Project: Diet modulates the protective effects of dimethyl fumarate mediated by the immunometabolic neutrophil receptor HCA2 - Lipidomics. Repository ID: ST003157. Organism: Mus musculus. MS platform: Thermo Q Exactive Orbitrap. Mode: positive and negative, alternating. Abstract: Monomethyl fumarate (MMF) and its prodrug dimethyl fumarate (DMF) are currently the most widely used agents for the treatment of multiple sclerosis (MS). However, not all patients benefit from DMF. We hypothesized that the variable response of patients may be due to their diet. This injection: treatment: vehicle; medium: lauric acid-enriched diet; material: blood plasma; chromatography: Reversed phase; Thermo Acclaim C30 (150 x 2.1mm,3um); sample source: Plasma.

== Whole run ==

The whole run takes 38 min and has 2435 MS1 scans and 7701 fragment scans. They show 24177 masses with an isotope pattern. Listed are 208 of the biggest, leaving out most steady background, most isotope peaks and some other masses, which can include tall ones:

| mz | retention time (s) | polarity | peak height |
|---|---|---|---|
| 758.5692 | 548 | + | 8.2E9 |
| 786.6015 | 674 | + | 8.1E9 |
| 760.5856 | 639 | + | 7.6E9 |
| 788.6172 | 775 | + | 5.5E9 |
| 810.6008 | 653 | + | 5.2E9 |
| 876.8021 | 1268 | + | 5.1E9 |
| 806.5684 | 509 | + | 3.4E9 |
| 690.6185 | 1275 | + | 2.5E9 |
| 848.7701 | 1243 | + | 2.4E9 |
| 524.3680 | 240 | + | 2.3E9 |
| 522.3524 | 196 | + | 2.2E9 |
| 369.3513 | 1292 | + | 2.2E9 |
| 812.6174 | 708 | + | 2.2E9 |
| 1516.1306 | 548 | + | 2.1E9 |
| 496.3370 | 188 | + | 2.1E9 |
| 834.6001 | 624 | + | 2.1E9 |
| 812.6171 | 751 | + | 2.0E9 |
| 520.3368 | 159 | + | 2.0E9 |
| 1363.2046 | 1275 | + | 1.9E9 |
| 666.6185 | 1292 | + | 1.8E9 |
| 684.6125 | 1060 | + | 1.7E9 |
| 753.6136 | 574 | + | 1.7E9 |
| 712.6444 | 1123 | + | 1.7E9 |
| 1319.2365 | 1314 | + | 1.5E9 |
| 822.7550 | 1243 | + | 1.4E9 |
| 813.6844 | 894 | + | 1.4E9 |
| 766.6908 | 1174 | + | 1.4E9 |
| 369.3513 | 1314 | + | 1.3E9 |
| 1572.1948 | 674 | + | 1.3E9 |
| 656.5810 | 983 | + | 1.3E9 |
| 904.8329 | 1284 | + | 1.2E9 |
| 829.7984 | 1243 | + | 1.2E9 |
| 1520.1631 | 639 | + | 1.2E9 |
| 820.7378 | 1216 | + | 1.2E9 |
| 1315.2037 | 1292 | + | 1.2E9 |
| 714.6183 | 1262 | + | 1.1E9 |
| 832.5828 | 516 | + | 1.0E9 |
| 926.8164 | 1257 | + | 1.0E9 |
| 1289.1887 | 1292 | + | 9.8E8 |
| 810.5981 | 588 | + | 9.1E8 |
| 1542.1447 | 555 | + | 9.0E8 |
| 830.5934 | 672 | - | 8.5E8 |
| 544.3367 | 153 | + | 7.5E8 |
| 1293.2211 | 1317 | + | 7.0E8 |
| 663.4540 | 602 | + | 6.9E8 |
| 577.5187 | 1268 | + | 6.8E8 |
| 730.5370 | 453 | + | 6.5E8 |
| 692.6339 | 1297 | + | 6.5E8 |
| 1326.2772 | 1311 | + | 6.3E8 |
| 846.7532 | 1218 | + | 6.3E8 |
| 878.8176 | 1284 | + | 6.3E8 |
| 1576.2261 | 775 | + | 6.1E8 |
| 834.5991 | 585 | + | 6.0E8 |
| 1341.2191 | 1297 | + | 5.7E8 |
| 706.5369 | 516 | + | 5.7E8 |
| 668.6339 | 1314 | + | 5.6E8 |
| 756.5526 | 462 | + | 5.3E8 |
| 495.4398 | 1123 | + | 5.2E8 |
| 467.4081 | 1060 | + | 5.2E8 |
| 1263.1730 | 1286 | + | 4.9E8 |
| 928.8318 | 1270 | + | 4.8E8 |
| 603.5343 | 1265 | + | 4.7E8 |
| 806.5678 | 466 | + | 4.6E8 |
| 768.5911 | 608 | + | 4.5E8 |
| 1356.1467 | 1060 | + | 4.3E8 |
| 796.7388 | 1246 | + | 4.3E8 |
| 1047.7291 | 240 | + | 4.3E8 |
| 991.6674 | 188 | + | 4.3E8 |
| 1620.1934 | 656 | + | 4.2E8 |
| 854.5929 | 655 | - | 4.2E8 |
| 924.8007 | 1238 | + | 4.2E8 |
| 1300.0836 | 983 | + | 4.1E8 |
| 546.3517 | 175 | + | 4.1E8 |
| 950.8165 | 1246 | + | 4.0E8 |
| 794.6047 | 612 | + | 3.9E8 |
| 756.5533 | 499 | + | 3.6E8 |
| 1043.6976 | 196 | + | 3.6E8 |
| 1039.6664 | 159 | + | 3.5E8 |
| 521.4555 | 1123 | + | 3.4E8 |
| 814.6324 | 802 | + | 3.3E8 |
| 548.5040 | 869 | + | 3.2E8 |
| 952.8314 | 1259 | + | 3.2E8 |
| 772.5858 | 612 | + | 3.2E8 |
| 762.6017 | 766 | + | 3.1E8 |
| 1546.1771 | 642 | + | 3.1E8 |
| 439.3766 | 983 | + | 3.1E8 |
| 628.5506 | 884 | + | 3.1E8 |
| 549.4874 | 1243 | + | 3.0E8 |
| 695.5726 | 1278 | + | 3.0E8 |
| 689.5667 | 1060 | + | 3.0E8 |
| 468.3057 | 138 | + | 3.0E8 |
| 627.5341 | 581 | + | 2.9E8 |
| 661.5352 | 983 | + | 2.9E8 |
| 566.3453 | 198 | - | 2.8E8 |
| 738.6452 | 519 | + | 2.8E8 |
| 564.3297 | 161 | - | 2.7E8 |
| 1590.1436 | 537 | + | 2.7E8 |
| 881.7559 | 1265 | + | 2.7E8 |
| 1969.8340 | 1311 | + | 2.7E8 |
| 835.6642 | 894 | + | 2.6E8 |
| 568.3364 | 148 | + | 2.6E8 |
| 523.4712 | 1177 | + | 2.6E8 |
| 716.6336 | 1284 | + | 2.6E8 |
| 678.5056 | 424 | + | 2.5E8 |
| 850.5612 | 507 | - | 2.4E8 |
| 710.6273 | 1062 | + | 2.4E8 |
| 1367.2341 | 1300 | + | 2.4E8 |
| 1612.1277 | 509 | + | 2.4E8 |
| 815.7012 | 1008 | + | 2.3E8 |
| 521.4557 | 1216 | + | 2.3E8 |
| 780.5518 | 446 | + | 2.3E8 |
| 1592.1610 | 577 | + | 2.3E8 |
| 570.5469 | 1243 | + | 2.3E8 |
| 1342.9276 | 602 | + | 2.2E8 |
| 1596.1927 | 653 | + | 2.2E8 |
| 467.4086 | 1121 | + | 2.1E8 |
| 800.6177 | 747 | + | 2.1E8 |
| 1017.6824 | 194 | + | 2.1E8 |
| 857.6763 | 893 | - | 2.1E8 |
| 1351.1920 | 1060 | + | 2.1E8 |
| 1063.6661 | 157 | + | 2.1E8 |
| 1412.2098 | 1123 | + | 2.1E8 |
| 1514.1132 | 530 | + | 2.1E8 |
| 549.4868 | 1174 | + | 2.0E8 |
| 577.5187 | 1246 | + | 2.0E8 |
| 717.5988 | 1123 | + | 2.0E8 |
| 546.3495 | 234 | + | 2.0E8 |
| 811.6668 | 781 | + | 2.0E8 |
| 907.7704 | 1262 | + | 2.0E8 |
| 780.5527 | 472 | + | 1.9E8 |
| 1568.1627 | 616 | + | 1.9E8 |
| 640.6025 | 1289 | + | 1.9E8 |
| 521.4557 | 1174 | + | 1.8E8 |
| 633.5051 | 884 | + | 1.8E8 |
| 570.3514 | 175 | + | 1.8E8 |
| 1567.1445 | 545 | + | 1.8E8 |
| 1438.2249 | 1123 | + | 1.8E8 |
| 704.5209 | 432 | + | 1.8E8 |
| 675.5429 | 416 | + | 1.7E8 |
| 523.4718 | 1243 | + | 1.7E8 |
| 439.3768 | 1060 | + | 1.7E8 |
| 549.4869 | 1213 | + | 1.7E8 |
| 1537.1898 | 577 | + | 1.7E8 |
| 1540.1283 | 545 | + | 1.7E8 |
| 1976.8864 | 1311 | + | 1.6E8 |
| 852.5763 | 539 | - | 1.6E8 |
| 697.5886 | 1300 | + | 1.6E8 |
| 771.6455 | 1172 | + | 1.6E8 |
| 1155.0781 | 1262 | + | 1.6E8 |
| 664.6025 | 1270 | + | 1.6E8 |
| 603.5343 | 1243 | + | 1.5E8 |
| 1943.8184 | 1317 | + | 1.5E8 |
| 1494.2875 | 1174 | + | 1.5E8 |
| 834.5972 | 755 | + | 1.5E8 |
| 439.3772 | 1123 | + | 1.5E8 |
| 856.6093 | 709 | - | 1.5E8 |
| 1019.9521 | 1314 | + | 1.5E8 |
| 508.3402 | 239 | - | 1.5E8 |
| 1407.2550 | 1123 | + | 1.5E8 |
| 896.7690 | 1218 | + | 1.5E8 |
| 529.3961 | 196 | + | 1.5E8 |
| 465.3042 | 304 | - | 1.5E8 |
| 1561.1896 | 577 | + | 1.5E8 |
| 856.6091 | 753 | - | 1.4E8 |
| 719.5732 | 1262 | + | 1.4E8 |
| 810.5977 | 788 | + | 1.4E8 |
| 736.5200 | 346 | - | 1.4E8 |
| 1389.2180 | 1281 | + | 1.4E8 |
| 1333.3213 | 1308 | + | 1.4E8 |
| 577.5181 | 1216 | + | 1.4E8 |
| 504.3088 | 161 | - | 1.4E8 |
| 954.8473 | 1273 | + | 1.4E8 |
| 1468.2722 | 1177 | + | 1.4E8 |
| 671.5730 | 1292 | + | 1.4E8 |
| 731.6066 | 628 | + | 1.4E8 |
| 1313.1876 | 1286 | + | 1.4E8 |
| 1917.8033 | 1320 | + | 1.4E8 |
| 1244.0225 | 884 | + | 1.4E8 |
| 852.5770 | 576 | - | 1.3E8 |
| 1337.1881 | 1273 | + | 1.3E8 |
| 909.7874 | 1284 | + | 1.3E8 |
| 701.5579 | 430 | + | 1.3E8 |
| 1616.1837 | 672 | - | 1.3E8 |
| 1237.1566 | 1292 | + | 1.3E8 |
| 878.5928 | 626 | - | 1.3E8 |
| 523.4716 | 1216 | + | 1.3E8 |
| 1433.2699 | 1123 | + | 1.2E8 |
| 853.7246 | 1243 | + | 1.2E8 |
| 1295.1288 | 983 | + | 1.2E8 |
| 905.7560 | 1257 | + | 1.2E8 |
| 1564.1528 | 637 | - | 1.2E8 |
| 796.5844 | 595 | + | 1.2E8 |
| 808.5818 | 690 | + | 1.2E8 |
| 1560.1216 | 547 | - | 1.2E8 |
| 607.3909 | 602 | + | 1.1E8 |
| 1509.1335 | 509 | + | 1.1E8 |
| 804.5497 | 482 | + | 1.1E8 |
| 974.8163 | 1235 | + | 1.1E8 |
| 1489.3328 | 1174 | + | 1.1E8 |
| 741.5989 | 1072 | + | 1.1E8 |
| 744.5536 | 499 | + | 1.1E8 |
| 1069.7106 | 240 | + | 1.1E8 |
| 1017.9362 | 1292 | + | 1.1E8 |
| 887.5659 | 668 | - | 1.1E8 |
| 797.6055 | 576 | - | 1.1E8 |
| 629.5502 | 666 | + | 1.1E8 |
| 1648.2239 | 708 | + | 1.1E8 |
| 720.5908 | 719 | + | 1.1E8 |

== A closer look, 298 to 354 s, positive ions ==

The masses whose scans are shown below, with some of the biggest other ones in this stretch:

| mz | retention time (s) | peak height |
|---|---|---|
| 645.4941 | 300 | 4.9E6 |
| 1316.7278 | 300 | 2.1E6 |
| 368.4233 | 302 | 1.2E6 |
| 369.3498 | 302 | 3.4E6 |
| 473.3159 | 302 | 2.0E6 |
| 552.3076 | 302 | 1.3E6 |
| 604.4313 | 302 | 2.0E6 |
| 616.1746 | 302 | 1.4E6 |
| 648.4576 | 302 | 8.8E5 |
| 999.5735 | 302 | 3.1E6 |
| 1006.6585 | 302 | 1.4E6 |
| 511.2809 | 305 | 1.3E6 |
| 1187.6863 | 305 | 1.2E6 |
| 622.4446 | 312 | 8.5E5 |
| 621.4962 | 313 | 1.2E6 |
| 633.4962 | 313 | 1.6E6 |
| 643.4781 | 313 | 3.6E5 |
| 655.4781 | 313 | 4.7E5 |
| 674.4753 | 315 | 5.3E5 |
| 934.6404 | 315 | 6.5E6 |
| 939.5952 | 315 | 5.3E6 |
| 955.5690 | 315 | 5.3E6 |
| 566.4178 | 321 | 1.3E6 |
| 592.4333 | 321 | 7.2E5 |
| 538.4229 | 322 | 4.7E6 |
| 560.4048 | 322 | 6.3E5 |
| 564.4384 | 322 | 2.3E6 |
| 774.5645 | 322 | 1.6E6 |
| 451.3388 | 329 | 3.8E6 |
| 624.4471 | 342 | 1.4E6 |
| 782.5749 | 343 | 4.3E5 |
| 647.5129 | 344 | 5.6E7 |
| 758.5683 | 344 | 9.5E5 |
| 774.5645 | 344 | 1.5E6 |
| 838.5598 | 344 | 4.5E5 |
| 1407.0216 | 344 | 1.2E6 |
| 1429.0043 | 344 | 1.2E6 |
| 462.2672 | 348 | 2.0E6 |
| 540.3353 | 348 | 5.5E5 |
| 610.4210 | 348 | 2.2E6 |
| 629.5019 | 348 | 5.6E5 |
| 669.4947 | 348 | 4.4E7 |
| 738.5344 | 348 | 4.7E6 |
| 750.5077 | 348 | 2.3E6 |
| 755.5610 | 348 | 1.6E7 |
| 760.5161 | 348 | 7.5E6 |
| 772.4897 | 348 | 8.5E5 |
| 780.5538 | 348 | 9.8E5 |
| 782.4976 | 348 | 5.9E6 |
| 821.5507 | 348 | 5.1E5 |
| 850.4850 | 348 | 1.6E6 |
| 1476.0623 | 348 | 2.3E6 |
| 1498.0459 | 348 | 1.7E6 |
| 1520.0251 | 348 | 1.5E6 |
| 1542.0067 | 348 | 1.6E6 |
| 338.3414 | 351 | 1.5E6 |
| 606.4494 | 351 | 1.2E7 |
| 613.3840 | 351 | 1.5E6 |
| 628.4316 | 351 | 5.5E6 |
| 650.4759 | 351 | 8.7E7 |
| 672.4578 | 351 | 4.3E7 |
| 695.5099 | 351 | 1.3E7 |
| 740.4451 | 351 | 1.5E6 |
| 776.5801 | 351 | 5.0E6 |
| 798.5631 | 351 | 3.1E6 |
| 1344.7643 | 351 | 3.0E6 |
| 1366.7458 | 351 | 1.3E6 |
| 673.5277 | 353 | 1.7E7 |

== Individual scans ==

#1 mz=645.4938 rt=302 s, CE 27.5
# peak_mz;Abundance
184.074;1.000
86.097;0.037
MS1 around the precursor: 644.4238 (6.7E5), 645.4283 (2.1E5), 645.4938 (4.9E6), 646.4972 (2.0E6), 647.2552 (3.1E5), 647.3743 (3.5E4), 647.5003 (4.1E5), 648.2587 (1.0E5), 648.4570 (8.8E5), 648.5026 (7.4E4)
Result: Lipid SM 30:2;O2 (C35H69N2O6P, [M+H]+); chains and positions are not fixed. (p = 0.93).
Peak formulas, by exact mass: m/z 184.074 C5H15NO4P+

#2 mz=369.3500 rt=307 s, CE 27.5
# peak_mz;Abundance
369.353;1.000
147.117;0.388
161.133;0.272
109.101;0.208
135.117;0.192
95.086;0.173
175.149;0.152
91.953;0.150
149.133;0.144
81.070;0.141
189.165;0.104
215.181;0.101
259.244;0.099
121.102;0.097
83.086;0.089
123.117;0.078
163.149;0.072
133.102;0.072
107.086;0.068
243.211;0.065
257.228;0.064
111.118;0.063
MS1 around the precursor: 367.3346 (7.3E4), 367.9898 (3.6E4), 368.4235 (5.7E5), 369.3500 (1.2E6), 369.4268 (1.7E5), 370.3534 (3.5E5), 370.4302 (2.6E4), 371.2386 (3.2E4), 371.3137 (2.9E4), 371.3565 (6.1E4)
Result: The ion is C27H45+. (p = 1.00). Likely class: Steroids and steroid derivatives.
Peak formulas, by exact mass: m/z 369.353 C27H45+ (precursor); m/z 259.244 C19H31+; m/z 257.228 C19H29+; m/z 243.211 C18H27+; m/z 215.181 C16H23+; m/z 189.165 C14H21+; m/z 175.149 C13H19+; m/z 163.149 C12H19+; m/z 161.133 C12H17+; m/z 149.133 C11H17+; m/z 147.117 C11H15+; m/z 135.117 C10H15+; m/z 133.102 C10H13+; m/z 123.117 C9H15+; m/z 121.102 C9H13+; m/z 111.118 C8H15+; m/z 109.101 C8H13+; m/z 107.086 C8H11+; m/z 95.086 C7H11+; m/z 83.086 C6H11+; m/z 81.070 C6H9+

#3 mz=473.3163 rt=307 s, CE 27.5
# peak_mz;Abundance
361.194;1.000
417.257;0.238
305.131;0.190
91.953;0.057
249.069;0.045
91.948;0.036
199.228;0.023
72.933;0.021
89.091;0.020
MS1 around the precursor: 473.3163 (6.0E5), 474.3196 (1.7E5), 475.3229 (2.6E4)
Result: Ion C29H46O3P+, likely [M+H]+ of C29H45O3P; structure open. (p = 0.91). Likely class: Benzene and substituted derivatives.
Peak formulas, by exact mass: m/z 417.257 C25H38O3P+ (C4H8 lost); m/z 361.194 C21H30O3P+; m/z 305.131 C17H22O3P+
Possible structures for C29H45O3P [M+H]+ (probability): CC(C)(C)c1ccc(OP(C)(=O)Oc2ccc(C(C)(C)C)cc2C(C)(C)C)c(C(C)(C)C)c1: 0.25; bis(2,4-ditert-butylphenyl) methyl phosphite, COP(Oc1ccc(C(C)(C)C)cc1C(C)(C)C)Oc1ccc(C(C)(C)C)cc1C(C)(C)C: 0.14; Cc1cc(C(C)(C)C)c(OP(O)Oc2ccc(C(C)(C)C)cc2C(C)(C)C)c(C(C)(C)C)c1: 0.11; not listed: 0.50

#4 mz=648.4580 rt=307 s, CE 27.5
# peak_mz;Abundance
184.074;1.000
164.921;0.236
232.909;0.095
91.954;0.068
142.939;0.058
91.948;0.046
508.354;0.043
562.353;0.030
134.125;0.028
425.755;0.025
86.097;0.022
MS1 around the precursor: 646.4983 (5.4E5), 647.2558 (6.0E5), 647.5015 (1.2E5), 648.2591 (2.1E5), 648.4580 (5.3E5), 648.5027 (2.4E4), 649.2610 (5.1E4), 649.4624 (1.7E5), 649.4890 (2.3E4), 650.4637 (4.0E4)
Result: Lipid: PC 26:1 (C34H66NO8P, [M+H]+).
Peak formulas, by exact mass: m/z 184.074 C5H15NO4P+

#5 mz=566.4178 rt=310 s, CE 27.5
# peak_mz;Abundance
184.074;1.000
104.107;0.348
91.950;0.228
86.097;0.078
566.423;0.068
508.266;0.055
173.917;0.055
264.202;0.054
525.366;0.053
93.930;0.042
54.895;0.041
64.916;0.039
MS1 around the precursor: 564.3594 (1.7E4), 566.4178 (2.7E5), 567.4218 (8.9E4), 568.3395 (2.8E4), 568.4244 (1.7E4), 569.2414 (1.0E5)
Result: lysophosphatidylcholine; LPC 21:0; C29H60NO7P; [M+H]+.
Peak formulas, by exact mass: m/z 566.423 C29H61NO7P+ (precursor); m/z 184.074 C5H15NO4P+; m/z 104.107 C5H14NO+; m/z 86.097 C5H12N+

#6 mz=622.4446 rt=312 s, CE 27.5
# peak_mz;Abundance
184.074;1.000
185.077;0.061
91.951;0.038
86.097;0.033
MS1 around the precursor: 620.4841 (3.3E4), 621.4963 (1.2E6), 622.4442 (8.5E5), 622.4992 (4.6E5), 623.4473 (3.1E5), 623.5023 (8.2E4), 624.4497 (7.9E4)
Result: [M+H]+ of PC 24:0, C32H64NO8P (rule-based lipid annotation).
Peak formulas, by exact mass: m/z 184.074 C5H15NO4P+

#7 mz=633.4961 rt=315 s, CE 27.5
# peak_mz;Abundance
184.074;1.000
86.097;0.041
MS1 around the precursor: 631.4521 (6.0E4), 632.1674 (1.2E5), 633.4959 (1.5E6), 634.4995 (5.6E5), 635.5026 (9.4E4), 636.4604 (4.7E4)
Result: Fragments are those of a sphingomyelin. Mass fits SM 29:1;O2, C34H69N2O6P, as [M+H]+. Sum composition; the individual chains are not resolved.
Peak formulas, by exact mass: m/z 184.074 C5H15NO4P+; m/z 86.097 C5H12N+

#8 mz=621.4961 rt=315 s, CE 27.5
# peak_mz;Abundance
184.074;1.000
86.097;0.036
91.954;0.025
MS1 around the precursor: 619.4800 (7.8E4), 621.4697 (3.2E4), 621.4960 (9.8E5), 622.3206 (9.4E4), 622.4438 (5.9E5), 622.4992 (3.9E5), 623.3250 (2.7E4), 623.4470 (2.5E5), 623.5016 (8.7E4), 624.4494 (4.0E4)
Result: Level 3: SM 28:0;O2 | C33H69N2O6P | [M+H]+. Only the total of carbons and double bonds is known.
Peak formulas, by exact mass: m/z 184.074 C5H15NO4P+

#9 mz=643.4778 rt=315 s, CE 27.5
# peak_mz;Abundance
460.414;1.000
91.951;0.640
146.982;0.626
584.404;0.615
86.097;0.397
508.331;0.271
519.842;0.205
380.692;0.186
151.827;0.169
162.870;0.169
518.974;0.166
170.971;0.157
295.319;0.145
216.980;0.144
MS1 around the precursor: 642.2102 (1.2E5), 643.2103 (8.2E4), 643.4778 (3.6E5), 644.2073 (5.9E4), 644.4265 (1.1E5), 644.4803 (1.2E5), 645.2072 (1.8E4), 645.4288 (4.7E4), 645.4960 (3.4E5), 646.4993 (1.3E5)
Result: Appears at about the same time as scan 8, and together they fit one molecule, C33H69N2O6P, as [M+H]+ there and [M+Na]+ here. Likely the lipid SM 28:0;O2 (C33H69N2O6P, [M+Na]+). (p = 0.88).
Peak formulas, by exact mass: m/z 584.404 C30H60NNaO6P+ (C3H9N lost); m/z 146.982 C2H5NaO4P+; m/z 86.097 C5H12N+

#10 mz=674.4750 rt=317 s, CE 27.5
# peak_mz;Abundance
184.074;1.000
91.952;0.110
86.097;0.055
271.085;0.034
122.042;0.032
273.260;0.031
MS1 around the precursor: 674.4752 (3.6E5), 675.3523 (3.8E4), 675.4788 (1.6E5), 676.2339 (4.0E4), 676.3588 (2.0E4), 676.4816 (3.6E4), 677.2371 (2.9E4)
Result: [M+H]+ of PC 28:2, C36H68NO8P (rule-based lipid annotation).
Peak formulas, by exact mass: m/z 184.074 C5H15NO4P+; m/z 86.097 C5H12N+

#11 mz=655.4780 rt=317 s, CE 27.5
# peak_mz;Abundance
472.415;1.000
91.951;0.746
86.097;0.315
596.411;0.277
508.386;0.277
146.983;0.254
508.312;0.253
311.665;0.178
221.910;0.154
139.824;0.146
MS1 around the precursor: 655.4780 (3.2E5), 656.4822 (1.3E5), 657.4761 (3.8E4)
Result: Comes out with scan 7, and together they fit one molecule, C34H69N2O6P, as [M+H]+ there and [M+Na]+ here. Lipid SM 29:1;O2 (C34H69N2O6P, [M+Na]+); chains and positions are not fixed. (p = 0.96).
Peak formulas, by exact mass: m/z 596.411 C31H60NNaO6P+ (C3H9N lost); m/z 146.983 C2H5NaO4P+; m/z 86.097 C5H12N+

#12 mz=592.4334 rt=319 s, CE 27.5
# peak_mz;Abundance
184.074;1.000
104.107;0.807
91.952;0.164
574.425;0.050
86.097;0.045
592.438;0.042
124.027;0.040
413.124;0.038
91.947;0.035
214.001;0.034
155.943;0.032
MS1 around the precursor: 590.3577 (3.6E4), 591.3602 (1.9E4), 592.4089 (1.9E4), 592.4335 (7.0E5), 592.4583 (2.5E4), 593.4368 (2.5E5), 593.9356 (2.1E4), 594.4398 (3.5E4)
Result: lysophosphatidylcholine; LPC 23:1; C31H62NO7P; [M+H]+.
Peak formulas, by exact mass: m/z 592.438 C31H63NO7P+ (precursor); m/z 574.425 C31H61NO6P+ (H2O lost); m/z 184.074 C5H15NO4P+; m/z 104.107 C5H14NO+; m/z 86.097 C5H12N+

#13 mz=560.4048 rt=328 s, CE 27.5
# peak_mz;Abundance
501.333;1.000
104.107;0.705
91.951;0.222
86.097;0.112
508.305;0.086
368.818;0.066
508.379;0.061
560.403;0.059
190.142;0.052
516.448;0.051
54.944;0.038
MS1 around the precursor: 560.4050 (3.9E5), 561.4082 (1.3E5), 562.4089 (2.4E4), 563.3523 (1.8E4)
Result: Likely the lipid LPC O-20:0 (C28H60NO6P, [M+Na]+). (p = 0.75).
Peak formulas, by exact mass: m/z 560.403 C28H60NNaO6P+ (precursor); m/z 508.379 C26H55NO6P+ (C2H5Na lost); m/z 501.333 C25H51NaO6P+ (C3H9N lost); m/z 104.107 C5H14NO+; m/z 86.097 C5H12N+

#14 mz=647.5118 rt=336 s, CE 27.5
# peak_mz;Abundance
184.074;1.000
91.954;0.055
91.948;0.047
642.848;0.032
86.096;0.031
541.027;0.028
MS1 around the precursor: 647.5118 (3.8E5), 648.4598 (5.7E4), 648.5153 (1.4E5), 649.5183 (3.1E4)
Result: Lipid: SM 30:1;O2 (C35H71N2O6P, [M+H]+). Sum composition; the individual chains are not resolved.
Peak formulas, by exact mass: m/z 184.074 C5H15NO4P+

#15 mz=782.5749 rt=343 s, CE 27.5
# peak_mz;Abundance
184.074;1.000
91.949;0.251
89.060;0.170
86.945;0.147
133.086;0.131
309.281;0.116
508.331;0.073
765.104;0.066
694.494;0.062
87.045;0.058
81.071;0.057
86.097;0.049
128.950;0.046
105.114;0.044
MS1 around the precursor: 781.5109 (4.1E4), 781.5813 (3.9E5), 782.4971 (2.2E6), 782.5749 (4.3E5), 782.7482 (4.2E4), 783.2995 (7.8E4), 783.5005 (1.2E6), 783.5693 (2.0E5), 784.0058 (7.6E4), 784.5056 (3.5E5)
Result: Tentatively the lipid PC 36:4 (C44H80NO8P, [M+H]+). A better scan would help confirm this. (p = 0.65) The spectrum may be mixed.
Peak formulas, by exact mass: m/z 694.494 C43H69NO4P+; m/z 309.281 C20H37O2+; m/z 184.074 C5H15NO4P+; m/z 87.045 C4H7O2+; m/z 86.097 C5H12N+; m/z 81.071 C6H9+

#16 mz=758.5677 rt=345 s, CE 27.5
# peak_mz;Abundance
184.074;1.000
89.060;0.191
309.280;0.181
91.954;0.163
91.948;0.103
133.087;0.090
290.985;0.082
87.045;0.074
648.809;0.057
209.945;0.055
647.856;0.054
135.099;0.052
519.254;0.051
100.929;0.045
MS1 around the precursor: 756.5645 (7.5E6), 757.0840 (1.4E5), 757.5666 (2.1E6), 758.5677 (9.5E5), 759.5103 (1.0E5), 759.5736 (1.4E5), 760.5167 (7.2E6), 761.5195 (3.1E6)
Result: [M+H]+ of PC 34:2, C42H80NO8P (rule-based lipid annotation).
Peak formulas, by exact mass: m/z 309.280 C20H37O2+; m/z 209.945 C3HNO8P+; m/z 184.074 C5H15NO4P+; m/z 87.045 C4H7O2+

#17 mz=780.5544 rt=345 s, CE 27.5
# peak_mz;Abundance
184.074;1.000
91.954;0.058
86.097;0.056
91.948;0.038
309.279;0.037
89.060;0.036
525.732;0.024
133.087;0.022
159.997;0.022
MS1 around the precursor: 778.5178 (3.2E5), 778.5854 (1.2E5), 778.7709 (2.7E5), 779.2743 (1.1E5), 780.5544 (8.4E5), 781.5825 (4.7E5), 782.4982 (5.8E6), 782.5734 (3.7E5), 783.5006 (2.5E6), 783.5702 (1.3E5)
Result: The ion is C42H80NNaO8P+. (p = 0.96). Likely class: Glycerophospholipids. This ion alone may not settle the call.
Peak formulas, by exact mass: m/z 86.097 C5H12N+

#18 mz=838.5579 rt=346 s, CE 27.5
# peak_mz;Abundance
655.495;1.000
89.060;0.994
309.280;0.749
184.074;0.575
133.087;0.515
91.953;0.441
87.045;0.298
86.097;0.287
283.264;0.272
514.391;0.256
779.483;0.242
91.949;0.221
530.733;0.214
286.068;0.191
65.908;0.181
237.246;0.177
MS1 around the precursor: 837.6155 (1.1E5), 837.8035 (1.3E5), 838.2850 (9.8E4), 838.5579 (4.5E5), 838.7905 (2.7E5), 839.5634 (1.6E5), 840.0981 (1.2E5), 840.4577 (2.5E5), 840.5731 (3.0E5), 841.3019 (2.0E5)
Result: Losses from the precursor: C3H9N to 779.483. Fragments with one fitting formula: 89.060 C4H9O2+, 87.045 C4H7O2+, 86.097 C5H12N+. Possible markers: 89.060 (polyethylene glycol unit). No confident formula. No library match.

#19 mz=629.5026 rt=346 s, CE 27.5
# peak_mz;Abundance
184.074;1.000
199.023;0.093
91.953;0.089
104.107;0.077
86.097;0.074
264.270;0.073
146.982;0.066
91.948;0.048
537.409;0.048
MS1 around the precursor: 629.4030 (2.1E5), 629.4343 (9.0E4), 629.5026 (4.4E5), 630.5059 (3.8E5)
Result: Fragments with one fitting formula: 104.107 C5H14NO+, 86.097 C5H12N+. No confident formula. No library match.

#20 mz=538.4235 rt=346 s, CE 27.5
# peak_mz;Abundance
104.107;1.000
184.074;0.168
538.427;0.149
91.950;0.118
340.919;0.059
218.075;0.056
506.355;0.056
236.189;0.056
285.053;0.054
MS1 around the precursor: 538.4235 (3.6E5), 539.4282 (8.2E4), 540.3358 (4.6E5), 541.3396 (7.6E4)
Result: This mass peaks at the same time as that of scan 13, and together they fit one molecule, C28H60NO6P, as [M+Na]+ there and [M+H]+ here. That would make the ion C28H61NO6P+.
Peak formulas, by exact mass: m/z 538.427 C28H61NO6P+ (precursor); m/z 184.074 C5H15NO4P+; m/z 104.107 C5H14NO+
Possible structures for C28H60NO6P [M+H]+ (probability): CC(C)CCCC(C)CCCC(C)CCCC(C)CCC(OP(=O)([O-])OCC[N+](C)(C)C)C(O)CO: 0.12; CCCCCCCCCCCCCCCCCCOCC(COP(=O)([O-])OCC[N+](C)(C)C)OCC: 0.05; not listed: 0.83

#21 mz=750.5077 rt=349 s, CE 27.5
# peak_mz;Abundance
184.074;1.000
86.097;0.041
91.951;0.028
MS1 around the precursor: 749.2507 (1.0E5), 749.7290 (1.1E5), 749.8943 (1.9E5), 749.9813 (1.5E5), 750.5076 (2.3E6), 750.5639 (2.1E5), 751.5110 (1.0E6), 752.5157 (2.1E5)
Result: Lipid: PC 34:6 (C42H72NO8P, [M+H]+).
Peak formulas, by exact mass: m/z 184.074 C5H15NO4P+; m/z 86.097 C5H12N+

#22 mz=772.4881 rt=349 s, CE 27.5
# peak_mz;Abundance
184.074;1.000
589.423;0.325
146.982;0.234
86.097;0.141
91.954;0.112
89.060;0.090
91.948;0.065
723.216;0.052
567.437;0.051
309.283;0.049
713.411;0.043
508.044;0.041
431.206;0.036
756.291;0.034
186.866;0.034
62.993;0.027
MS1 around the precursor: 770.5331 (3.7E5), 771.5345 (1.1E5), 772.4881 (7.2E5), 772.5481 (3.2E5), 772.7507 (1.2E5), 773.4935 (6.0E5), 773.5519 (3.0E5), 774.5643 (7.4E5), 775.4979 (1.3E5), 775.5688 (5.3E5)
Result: Appears at about the same time as scan 21, and together they fit one molecule, C42H72NO8P, as [M+H]+ there and [M+Na]+ here. That would make the ion C42H72NNaO8P+.
Peak formulas, by exact mass: m/z 713.411 C39H63NaO8P+ (C3H9N lost); m/z 309.283 C20H37O2+; m/z 146.982 C2H5NaO4P+; m/z 86.097 C5H12N+

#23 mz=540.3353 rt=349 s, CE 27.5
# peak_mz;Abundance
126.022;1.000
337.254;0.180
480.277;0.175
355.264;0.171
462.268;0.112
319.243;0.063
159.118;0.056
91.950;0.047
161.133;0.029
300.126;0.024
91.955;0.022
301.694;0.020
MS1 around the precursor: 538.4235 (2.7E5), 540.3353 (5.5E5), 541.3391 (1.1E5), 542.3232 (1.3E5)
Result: Ion C29H50NO6S+, likely [M+H]+ of C29H49NO6S; structure open. (p = 0.85).
Peak formulas, by exact mass: m/z 480.277 C26H42NO5S+ (C3H8O lost); m/z 462.268 C26H40NO4S+; m/z 355.264 C24H35O2+; m/z 337.254 C21H37OS+; m/z 159.118 C12H15+; m/z 126.022 C2H8NO3S+
Possible structures for C29H49NO6S [M+H]+ (probability): CC(C)OC1CCC2(C)C(CC(=O)C3C2CCC2(C)C(C(C)CCC(=O)NCCS(=O)(=O)O)CCC32)C1 (in silico): 0.14; not listed: 0.86

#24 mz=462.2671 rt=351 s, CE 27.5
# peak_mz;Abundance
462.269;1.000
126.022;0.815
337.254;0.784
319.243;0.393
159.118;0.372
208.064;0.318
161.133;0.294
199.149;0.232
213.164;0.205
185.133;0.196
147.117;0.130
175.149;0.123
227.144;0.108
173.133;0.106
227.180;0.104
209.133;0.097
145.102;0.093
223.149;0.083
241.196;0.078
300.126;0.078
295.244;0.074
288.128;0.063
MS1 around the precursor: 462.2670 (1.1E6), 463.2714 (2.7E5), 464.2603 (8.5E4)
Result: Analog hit: Taurodeoxycholic acid | CC(CCC(=O)NCCS(=O)(=O)O)C1CCC2C3CCC4CC(O)CCC4(C)C3CC(O)C12C | [M+H-2H2O]+ | delta -2.0157 | -H2. That gives C26H40NO4S+. The formula is firmer than the structure.
Peak formulas, by exact mass: m/z 462.269 C26H40NO4S+ (precursor); m/z 337.254 C24H33O+; m/z 319.243 C24H31+; m/z 288.128 C13H22NO4S+; m/z 241.196 C18H25+; m/z 227.180 C17H23+; m/z 227.144 C16H19O+; m/z 223.149 C17H19+; m/z 213.164 C16H21+; m/z 209.133 C16H17+; m/z 208.064 C7H14NO4S+; m/z 199.149 C15H19+; m/z 185.133 C14H17+; m/z 175.149 C13H19+; m/z 173.133 C13H17+; m/z 161.133 C12H17+; m/z 159.118 C12H15+; m/z 147.117 C11H15+; m/z 145.102 C11H13+; m/z 126.022 C2H8NO3S+

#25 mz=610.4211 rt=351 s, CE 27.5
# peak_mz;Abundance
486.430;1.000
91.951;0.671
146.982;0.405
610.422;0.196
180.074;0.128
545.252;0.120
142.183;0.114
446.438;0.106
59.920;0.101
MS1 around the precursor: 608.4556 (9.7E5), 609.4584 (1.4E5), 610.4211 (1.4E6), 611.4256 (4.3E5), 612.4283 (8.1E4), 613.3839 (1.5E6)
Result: The ion is C32H62NNaO6P+. This ion alone may not settle the call. (p = 0.91).
Peak formulas, by exact mass: m/z 610.422 C32H62NNaO6P+ (precursor); m/z 486.430 C30H57NNaO2+; m/z 146.982 C2H5NaO4P+

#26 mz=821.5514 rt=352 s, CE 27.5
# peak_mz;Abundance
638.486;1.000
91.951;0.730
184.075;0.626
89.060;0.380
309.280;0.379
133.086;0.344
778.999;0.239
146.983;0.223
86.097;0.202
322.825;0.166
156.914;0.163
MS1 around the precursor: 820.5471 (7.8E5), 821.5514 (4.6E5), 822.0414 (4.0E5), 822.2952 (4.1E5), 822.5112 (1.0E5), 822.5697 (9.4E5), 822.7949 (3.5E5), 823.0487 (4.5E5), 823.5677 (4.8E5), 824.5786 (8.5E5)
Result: Fragments with one fitting formula: 89.060 C4H9O2+, 86.097 C5H12N+. Possible markers: 89.060 (polyethylene glycol unit). No confident formula. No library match.

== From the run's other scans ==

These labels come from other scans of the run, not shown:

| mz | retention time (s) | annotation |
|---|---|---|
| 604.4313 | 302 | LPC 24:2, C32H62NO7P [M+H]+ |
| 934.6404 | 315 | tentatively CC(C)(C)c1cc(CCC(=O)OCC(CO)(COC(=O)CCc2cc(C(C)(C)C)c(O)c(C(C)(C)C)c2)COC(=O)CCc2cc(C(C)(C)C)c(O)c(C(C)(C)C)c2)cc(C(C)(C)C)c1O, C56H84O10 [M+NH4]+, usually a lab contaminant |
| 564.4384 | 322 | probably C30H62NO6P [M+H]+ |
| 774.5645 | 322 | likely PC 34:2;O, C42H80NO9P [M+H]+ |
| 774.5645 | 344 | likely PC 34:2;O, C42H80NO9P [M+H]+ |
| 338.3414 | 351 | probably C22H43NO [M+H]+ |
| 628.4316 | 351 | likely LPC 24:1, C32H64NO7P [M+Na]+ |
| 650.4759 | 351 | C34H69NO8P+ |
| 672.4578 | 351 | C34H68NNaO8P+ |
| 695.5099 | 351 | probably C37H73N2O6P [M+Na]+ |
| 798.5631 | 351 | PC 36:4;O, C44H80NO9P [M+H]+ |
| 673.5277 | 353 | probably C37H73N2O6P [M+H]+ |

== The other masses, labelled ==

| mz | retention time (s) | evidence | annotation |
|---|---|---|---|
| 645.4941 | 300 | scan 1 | SM 30:2;O2, C35H69N2O6P [M+H]+ |
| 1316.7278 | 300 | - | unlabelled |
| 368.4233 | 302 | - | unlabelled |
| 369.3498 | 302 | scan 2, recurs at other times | C27H45+ (perhaps background, or a peak's tail) |
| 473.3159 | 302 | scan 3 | probably C29H45O3P [M+H]+ |
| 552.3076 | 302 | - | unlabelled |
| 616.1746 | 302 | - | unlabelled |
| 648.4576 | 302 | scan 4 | PC 26:1, C34H66NO8P [M+H]+ |
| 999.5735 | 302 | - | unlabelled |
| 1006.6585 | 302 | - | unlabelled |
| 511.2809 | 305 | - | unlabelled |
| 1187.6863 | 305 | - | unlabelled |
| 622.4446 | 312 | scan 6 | PC 24:0, C32H64NO8P [M+H]+ |
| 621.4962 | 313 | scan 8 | SM 28:0;O2, C33H69N2O6P [M+H]+ |
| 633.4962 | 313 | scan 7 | SM 29:1;O2, C34H69N2O6P [M+H]+ |
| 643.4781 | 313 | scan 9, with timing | probably [M+Na]+ of the molecule that gives 621.4962 (SM 28:0;O2) |
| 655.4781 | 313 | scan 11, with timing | probably [M+Na]+ of the molecule that gives 633.4962 (SM 29:1;O2) |
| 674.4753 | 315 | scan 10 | PC 28:2, C36H68NO8P [M+H]+ |
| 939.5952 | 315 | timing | probably [M+Na]+ of the molecule that gives 934.6404 (C56H84O10), usually a lab contaminant |
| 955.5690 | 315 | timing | probably [M+K]+ of the molecule that gives 934.6404 (C56H84O10), usually a lab contaminant |
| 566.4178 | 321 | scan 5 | LPC 21:0, C29H60NO7P [M+H]+ |
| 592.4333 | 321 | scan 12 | LPC 23:1, C31H62NO7P [M+H]+ |
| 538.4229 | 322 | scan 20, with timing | probably [M+H]+ of the molecule that gives 560.4048 (likely LPC O-20:0) |
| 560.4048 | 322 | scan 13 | likely LPC O-20:0, C28H60NO6P [M+Na]+ |
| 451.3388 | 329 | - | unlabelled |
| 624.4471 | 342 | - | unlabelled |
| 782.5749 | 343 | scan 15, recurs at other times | tentatively PC 36:4, C44H80NO8P [M+H]+ (the spectrum may be mixed) (perhaps background, or a peak's tail) |
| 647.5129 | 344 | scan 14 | SM 30:1;O2, C35H71N2O6P [M+H]+ |
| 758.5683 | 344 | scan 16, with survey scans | probably an isotope peak of 755.5610, and not the ion that its scan alone suggests |
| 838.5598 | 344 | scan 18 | unlabelled |
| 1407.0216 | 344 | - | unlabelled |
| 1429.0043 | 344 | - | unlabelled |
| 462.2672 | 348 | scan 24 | C26H40NO4S+ |
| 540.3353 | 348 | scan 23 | probably C29H49NO6S [M+H]+ |
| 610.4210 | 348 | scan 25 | probably C32H62NNaO6P+ |
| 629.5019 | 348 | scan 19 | unlabelled |
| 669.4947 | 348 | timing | probably [M+Na]+ of the molecule that gives 647.5129 (SM 30:1;O2) |
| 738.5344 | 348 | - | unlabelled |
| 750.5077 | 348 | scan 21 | PC 34:6, C42H72NO8P [M+H]+ |
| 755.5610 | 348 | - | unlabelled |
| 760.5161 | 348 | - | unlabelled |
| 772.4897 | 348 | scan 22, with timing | probably [M+Na]+ of the molecule that gives 750.5077 (PC 34:6) |
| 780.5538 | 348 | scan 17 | probably C42H80NNaO8P+ |
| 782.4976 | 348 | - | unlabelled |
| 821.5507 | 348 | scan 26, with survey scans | probably an isotope peak of 820.5477 |
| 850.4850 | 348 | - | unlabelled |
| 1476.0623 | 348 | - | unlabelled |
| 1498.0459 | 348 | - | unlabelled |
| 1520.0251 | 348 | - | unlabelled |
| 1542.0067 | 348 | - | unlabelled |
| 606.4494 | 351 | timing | probably [M+H]+ of the molecule that gives 628.4316 (likely LPC 24:1) |
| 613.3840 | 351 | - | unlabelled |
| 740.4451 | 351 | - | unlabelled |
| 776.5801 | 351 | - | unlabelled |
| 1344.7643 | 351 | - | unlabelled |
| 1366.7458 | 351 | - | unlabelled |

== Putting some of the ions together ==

- At 313 s, 2 masses probably come from one molecule, SM 29:1;O2 (C34H69N2O6P): 633.4962 [M+H]+ and 655.4781 [M+Na]+.
- At 313 s, 2 masses probably come from one molecule, SM 28:0;O2 (C33H69N2O6P): 621.4962 [M+H]+ and 643.4781 [M+Na]+.
- At 315 s, 3 masses probably come from one molecule, tentatively CC(C)(C)c1cc(CCC(=O)OCC(CO)(COC(=O)CCc2cc(C(C)(C)C)c(O)c(C(C)(C)C)c2)COC(=O)CCc2cc(C(C)(C)C)c(O)c(C(C)(C)C)c2)cc(C(C)(C)C)c1O (C56H84O10), usually a lab contaminant: 934.6404 [M+NH4]+, 939.5952 [M+Na]+ and 955.5690 [M+K]+.
- At 322 s, 2 masses probably come from one molecule, likely LPC O-20:0 (C28H60NO6P): 560.4048 [M+Na]+ and 538.4229 [M+H]+.
- At 344 s, 2 masses probably come from one molecule, SM 30:1;O2 (C35H71N2O6P): 647.5129 [M+H]+ and 669.4947 [M+Na]+.
- At 348 s, 2 masses probably come from one molecule, PC 34:6 (C42H72NO8P): 750.5077 [M+H]+ and 772.4897 [M+Na]+.
- At 351 s, 2 masses probably come from one molecule, likely LPC 24:1 (C32H64NO7P): 628.4316 [M+Na]+ and 606.4494 [M+H]+.